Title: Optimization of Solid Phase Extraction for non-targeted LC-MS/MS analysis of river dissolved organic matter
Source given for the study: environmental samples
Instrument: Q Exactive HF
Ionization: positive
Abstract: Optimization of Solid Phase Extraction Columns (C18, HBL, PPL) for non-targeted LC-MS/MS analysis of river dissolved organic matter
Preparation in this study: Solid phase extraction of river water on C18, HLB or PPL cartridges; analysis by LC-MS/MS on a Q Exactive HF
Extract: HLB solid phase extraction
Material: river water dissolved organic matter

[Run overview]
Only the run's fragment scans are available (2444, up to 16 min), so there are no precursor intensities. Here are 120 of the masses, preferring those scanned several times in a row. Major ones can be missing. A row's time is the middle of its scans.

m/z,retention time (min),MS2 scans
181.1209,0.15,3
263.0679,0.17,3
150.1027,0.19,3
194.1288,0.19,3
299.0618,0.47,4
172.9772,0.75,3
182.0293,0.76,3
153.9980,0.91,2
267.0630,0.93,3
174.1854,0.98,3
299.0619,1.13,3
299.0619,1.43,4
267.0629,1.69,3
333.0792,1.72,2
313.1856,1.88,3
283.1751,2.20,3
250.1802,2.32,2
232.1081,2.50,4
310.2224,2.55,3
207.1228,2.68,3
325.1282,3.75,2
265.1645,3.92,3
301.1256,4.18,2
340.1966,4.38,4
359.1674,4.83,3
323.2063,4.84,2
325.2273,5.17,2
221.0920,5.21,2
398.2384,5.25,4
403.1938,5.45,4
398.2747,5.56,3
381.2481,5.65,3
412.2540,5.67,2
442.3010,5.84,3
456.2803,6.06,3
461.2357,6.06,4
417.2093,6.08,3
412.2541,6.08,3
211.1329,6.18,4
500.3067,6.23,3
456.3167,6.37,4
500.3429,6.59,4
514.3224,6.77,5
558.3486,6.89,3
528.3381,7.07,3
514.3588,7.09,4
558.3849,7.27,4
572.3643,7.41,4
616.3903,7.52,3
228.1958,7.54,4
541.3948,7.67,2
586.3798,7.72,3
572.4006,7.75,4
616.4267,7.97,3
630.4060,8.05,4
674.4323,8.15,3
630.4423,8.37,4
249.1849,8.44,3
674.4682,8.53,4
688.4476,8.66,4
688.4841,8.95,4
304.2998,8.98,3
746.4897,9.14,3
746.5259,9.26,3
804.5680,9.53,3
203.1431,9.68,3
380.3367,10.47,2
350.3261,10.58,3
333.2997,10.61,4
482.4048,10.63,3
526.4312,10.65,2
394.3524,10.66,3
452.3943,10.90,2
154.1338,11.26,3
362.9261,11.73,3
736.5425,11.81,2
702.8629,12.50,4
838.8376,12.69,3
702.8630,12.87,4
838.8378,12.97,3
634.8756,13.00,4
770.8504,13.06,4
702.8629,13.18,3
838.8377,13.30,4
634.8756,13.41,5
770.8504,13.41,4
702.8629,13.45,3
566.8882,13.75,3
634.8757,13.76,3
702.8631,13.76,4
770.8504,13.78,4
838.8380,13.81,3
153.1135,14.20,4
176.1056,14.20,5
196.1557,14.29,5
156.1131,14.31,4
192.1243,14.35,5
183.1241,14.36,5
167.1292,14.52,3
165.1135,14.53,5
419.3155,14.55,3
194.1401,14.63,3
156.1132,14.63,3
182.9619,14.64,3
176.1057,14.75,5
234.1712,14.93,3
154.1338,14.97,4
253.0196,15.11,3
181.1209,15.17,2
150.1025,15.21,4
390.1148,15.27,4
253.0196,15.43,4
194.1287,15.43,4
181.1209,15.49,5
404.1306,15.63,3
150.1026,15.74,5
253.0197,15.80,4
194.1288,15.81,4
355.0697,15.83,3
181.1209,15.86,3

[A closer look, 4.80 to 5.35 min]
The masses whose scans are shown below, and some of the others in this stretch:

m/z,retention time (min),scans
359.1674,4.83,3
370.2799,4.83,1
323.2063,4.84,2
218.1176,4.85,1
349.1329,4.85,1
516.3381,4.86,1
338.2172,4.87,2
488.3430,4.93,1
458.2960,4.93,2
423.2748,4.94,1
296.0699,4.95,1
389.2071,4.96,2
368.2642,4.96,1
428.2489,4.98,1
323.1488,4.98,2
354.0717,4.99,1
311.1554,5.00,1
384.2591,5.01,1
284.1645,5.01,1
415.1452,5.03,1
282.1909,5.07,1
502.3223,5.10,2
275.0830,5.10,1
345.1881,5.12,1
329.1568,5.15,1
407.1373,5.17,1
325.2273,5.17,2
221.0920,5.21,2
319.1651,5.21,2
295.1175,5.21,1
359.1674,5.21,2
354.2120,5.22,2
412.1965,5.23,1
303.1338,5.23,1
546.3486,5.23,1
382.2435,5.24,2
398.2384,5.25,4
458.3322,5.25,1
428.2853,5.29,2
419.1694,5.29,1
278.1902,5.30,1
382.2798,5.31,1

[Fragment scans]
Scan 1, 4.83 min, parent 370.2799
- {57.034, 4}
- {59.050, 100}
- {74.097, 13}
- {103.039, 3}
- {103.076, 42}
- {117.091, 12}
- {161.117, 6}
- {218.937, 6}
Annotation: Ion C17H40NO7+, likely [M+NH4]+ of C17H36O7; structure open. Confidence 0.97.
Structure candidates for C17H36O7 [M+NH4]+, most likely first: CC(O)COC(C)COC(C)COC(C)COC(C)COCCO (in silico) (0.10); CC(CO)OCC(C)OCC(C)OCC(C)OCC(C)OCCO (in silico) (0.03); not listed (0.87)
Annotated peaks: 161.117 = C8H17O3+; 117.091 = C6H13O2+; 103.076 = C5H11O2+; 59.050 = C3H7O+

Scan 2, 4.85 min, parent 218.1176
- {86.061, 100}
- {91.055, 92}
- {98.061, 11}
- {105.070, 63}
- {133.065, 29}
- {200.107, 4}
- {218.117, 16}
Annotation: Ion C13H16NO2+, likely [M+H]+ of C13H15NO2; structure open. Confidence 0.94.
Structure candidates for C13H15NO2 [M+H]+, most likely first: 1-(3-phenylpropanoyl)pyrrolidin-2-one, O=C1CCCN1C(=O)CCc1ccccc1 (0.12); not listed (0.88)
Annotated peaks: 218.117 = C13H16NO2+ precursor; 133.065 = C9H9O+ loss of C4H7NO; 105.070 = C8H9+ loss of C5H7NO2; 98.061 = C5H8NO+ loss of C8H8O; 91.055 = C7H7+ loss of C6H9NO2; 86.061 = C4H8NO+ loss of C9H8O

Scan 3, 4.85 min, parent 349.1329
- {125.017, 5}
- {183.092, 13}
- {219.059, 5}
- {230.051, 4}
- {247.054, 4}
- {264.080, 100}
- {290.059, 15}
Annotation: [M+H]+ of Torasemide (C16H20N4O3S); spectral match. Cc1cccc(Nc2ccncc2S(=O)(=O)NC(=O)NC(C)C)c1.
Annotated peaks: 290.059 = C13H12N3O3S+ (piece *C(=O)NS(=O)(=O)c1cnccc1Nc1cccc(C)c1); 264.080 = C12H14N3O2S+ (piece *NS(=O)(=O)c1cnccc1Nc1cccc(C)c1); 247.054 = C12H11N2O2S+ (piece *S(=O)(=O)c1cnccc1Nc1cccc(C)c1); 219.059 = C11H11N2OS+ loss of C5H10N2O2; 125.017 = C5H5N2S+

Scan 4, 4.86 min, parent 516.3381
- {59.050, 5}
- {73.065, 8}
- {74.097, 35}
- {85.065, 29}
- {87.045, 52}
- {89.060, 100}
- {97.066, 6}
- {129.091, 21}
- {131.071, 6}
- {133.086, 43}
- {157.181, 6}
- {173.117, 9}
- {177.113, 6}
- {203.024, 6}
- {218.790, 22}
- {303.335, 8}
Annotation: Composition C23H50NO11+; not identified further. Confidence 0.96. Likely class: Organooxygen compounds.
Annotated peaks: 177.113 = C8H17O4+; 173.117 = C9H17O3+; 133.086 = C6H13O3+; 131.071 = C6H11O3+; 129.091 = C7H13O2+; 89.060 = C4H9O2+; 87.045 = C4H7O2+; 85.065 = C5H9O+; 73.065 = C4H9O+; 59.050 = C3H7O+

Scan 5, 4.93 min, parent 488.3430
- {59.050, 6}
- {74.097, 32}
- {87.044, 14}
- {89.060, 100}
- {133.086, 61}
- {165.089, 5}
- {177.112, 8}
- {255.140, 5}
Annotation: Composition C22H50NO10+; not identified further. Confidence 0.96.
Annotated peaks: 177.112 = C8H17O4+; 133.086 = C6H13O3+; 89.060 = C4H9O2+; 87.044 = C4H7O2+; 59.050 = C3H7O+

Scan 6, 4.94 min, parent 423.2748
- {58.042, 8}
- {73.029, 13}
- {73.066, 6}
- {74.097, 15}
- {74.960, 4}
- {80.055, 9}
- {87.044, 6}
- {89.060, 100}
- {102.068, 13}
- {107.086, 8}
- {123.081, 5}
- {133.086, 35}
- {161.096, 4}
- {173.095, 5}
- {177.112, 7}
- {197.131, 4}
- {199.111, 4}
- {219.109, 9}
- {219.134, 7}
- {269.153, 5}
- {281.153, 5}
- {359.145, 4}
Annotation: By mass alone: 133.086 C6H13O3+, 123.081 C8H11O+, 107.086 C8H11+, 89.060 C4H9O2+, 87.044 C4H7O2+, 74.097 C4H12N+, 73.029 C3H5O2+. Possible markers: 133.086 (polyethylene glycol unit), 89.060 (polyethylene glycol unit). Formula: undetermined. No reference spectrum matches.

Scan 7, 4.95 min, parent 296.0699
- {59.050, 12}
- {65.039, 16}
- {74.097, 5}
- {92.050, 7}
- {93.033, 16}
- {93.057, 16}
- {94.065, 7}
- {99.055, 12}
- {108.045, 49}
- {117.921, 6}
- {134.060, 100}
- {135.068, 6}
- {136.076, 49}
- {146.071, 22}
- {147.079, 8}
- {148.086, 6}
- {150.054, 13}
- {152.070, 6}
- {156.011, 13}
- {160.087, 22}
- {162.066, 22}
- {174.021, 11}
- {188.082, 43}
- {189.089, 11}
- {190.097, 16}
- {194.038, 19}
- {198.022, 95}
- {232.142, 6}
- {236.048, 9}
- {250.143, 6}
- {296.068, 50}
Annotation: [M+H]+, C12H13N3O4S, S(=O)(=O)(Nc1cc(C)on1)c1ccc(NC(C)=O)cc1, Acetyl-sulfamethoxazole [level 2].
Annotated peaks: 296.068 = C12H14N3O4S+ precursor; 198.022 = C8H8NO3S+ (piece *S(=O)(=O)c1ccc(NC(C)=O)cc1); 194.038 = C8H8N3OS+ loss of C4H6O3; 188.082 = C10H10N3O+ loss of C2H4O3S; 174.021 = C6H8NO3S+ loss of C6H6N2O; 162.066 = C8H8N3O+ loss of C4H6O3S; 160.087 = C9H10N3+ loss of C3H4O4S; 156.011 = C6H6NO2S+ loss of C6H8N2O2; 152.070 = C8H10NO2+ loss of C4H4N2O2S; 150.054 = C8H8NO2+ loss of C4H6N2O2S; 148.086 = C8H10N3+ loss of C4H4O4S; 146.071 = C8H8N3+ loss of C4H6O4S; 136.076 = C8H10NO+ (piece *c1ccc(NC(C)=O)cc1); 134.060 = C8H8NO+ (piece *c1ccc(NC(C)=O)cc1); 108.045 = C6H6NO+ loss of C6H8N2O3S; 99.055 = C4H7N2O+ (piece *Nc1cc(C)on1); 94.065 = C6H8N+; 93.057 = C6H7N+•; 93.033 = C6H5O+; 92.050 = C6H6N+; 65.039 = C5H5+

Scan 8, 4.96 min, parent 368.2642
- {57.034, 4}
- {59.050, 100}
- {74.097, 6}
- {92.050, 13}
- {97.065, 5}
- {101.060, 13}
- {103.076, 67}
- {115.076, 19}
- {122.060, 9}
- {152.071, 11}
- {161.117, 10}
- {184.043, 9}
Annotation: Ion C17H38NO7+, likely [M+NH4]+ of C17H34O7; structure open. Confidence 0.95.
Annotated peaks: 161.117 = C8H17O3+; 152.071 = C8H10NO2+; 115.076 = C6H11O2+; 103.076 = C5H11O2+; 101.060 = C5H9O2+; 97.065 = C6H9O+; 59.050 = C3H7O+

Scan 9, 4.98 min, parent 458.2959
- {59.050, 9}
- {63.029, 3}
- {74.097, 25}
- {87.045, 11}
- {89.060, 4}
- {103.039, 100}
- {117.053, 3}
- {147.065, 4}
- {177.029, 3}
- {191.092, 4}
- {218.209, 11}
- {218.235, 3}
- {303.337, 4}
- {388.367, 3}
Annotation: Composition C20H44NO10+; not identified further. Confidence 0.99.
Annotated peaks: 103.039 = C4H7O3+; 89.060 = C4H9O2+; 87.045 = C4H7O2+; 59.050 = C3H7O+

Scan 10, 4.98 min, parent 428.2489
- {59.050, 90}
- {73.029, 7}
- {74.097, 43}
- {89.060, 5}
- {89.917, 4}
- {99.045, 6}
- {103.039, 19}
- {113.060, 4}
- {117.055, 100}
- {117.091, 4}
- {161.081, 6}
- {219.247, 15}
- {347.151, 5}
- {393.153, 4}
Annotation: Composition C18H38NO10+; not identified further. Confidence 0.95.
Annotated peaks: 161.081 = C7H13O4+; 117.055 = C5H9O3+; 113.060 = C6H9O2+; 103.039 = C4H7O3+; 99.045 = C5H7O2+; 89.060 = C4H9O2+; 73.029 = C3H5O2+; 59.050 = C3H7O+

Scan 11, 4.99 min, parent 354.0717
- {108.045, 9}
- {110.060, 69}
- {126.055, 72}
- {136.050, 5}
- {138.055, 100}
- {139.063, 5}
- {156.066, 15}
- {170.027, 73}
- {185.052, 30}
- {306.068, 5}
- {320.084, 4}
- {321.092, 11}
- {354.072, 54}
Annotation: [M+H]+ of 4'-O-Demethyl pantoprazole sulfide (C15H13F2N3O3S); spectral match. COc1c(CSc2nc3ccc(OC(F)F)cc3[nH]2)[nH]ccc1=O.
Annotated peaks: 354.072 = C15H14F2N3O3S+ precursor; 321.092 = C15H13F2N3O3+•; 320.084 = C15H12F2N3O3+ loss of H2S; 306.068 = C14H10F2N3O3+ loss of CH4S; 170.027 = C7H8NO2S+ (piece *SCc1[nH]ccc(=O)c1OC); 138.055 = C7H8NO2+ (piece *Cc1[nH]ccc(=O)c1OC); 126.055 = C6H8NO2+ (piece *c1[nH]ccc(=O)c1OC); 110.060 = C6H8NO+

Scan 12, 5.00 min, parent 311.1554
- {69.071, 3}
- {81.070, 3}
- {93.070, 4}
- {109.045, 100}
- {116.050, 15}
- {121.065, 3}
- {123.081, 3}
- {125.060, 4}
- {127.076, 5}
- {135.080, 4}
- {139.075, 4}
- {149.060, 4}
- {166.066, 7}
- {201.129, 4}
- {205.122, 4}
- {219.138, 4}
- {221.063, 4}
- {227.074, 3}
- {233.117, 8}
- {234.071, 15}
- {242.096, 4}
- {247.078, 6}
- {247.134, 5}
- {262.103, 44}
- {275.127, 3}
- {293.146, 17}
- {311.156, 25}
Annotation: Best structure, with high confidence: N-desmethyl-citalopram, CNCCCC1(c2ccc(F)cc2)OCc2cc(C#N)ccc21 (C19H19FN2O, [M+H]+). Confidence 0.91.
Structure candidates for C19H19FN2O [M+H]+, most likely first: N-desmethyl-citalopram, CNCCCC1(c2ccc(F)cc2)OCc2cc(C#N)ccc21 (0.91); not listed (0.09)
Annotated peaks: 311.156 = C19H20FN2O+ precursor; 293.146 = C19H18FN2+ loss of H2O; 262.103 = C18H13FN+; 234.071 = C16H9FN+; 135.080 = C9H11O+ loss of C10H9FN2; 109.045 = C7H6F+ fluorobenzyl; 93.070 = C7H9+

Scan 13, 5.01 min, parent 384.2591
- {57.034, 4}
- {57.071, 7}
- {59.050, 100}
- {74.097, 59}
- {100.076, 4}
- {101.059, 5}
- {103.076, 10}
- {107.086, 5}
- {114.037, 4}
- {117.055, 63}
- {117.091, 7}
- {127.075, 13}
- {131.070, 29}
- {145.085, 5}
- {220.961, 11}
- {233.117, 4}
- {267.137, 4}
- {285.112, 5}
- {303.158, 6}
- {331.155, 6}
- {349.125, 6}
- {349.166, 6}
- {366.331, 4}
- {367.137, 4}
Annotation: Composition C17H38NO8+; not identified further. Confidence 0.91.
Annotated peaks: 145.085 = C7H13O3+; 131.070 = C6H11O3+; 127.075 = C7H11O2+; 117.091 = C6H13O2+; 117.055 = C5H9O3+; 107.086 = C8H11+; 103.076 = C5H11O2+; 101.059 = C5H9O2+; 59.050 = C3H7O+; 57.071 = C4H9+

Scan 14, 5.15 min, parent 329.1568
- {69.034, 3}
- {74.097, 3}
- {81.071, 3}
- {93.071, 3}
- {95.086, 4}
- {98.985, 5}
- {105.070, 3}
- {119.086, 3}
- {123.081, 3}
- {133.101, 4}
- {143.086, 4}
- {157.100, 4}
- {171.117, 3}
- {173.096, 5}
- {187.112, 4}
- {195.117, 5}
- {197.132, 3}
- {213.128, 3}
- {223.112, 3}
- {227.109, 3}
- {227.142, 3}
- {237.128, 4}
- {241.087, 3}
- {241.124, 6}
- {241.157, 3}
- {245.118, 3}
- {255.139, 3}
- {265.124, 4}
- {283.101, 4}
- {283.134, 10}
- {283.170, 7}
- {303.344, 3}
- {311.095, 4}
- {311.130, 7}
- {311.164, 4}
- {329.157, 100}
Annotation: Best ion formula, uncertain: C14H26NaO7+. The call may need more than this one scan.

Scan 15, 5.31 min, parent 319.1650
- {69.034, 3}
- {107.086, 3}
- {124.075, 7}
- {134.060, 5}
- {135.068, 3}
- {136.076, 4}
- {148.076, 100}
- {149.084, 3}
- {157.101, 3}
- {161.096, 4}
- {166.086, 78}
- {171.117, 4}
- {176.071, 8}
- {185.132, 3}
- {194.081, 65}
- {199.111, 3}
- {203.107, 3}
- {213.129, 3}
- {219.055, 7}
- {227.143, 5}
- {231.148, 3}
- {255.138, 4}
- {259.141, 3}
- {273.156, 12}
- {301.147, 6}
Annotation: Ion C17H23N2O4+, likely [M+H]+ of C17H22N2O4; structure open. Confidence 0.91.
Annotated peaks: 227.143 = C16H19O+ loss of CH4N2O3; 194.081 = C10H12NO3+ loss of C7H11NO; 176.071 = C10H10NO2+ loss of C7H13NO2; 166.086 = C9H12NO2+ loss of C8H11NO2; 148.076 = C9H10NO+ loss of C8H13NO3; 134.060 = C8H8NO+ loss of C9H15NO3; 124.075 = C7H10NO+ loss of C10H13NO3

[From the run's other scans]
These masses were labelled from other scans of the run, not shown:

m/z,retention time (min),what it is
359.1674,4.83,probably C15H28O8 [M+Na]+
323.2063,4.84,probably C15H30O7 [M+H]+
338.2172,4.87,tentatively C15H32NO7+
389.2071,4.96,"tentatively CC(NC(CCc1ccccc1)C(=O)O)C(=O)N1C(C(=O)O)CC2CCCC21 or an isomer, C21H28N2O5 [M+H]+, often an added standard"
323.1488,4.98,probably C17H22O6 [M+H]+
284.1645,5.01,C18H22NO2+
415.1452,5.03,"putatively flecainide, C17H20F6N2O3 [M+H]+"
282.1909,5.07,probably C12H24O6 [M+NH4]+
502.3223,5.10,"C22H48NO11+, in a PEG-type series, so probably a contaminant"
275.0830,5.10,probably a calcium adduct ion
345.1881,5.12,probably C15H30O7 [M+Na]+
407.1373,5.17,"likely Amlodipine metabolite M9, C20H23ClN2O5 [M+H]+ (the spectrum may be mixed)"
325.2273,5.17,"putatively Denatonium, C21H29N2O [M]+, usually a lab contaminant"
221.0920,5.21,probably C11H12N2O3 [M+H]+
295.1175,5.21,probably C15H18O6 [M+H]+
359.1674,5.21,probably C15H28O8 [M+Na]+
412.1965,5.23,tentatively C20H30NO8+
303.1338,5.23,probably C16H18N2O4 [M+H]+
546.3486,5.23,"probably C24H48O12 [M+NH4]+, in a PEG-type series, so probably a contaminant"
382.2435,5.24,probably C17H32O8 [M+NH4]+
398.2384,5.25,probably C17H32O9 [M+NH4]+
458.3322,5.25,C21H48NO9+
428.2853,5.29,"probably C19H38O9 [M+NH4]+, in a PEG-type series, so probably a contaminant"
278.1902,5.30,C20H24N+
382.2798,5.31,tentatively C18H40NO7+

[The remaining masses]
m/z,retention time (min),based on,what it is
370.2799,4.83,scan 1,probably C17H36O7 [M+NH4]+
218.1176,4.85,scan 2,probably C13H15NO2 [M+H]+
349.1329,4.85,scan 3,"putatively Torasemide, C16H20N4O3S [M+H]+"
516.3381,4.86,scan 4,"C23H50NO11+, in a PEG-type series, so probably a contaminant"
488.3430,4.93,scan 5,C22H50NO10+
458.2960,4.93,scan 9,"C20H44NO10+, in a PEG-type series, so probably a contaminant"
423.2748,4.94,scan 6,unlabelled
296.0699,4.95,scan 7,"putatively Acetyl-sulfamethoxazole, C12H13N3O4S [M+H]+"
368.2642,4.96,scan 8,probably C17H34O7 [M+NH4]+
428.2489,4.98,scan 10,C18H38NO10+
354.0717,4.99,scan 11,"putatively 4'-O-Demethyl pantoprazole sulfide, C15H13F2N3O3S [M+H]+"
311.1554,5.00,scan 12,"N-desmethyl-citalopram, C19H19FN2O [M+H]+"
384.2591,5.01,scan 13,"C17H38NO8+, in a PEG-type series, so probably a contaminant"
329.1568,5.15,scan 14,tentatively C14H26NaO7+
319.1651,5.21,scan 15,probably C17H22N2O4 [M+H]+
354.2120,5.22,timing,probably [M+NH4]+ of the molecule that gives 359.1674 (C15H28O8)
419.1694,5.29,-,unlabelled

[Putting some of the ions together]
- At 5.21 min, 2 masses probably come from one molecule, C15H28O8: 359.1674 [M+Na]+ and 354.2120 [M+NH4]+.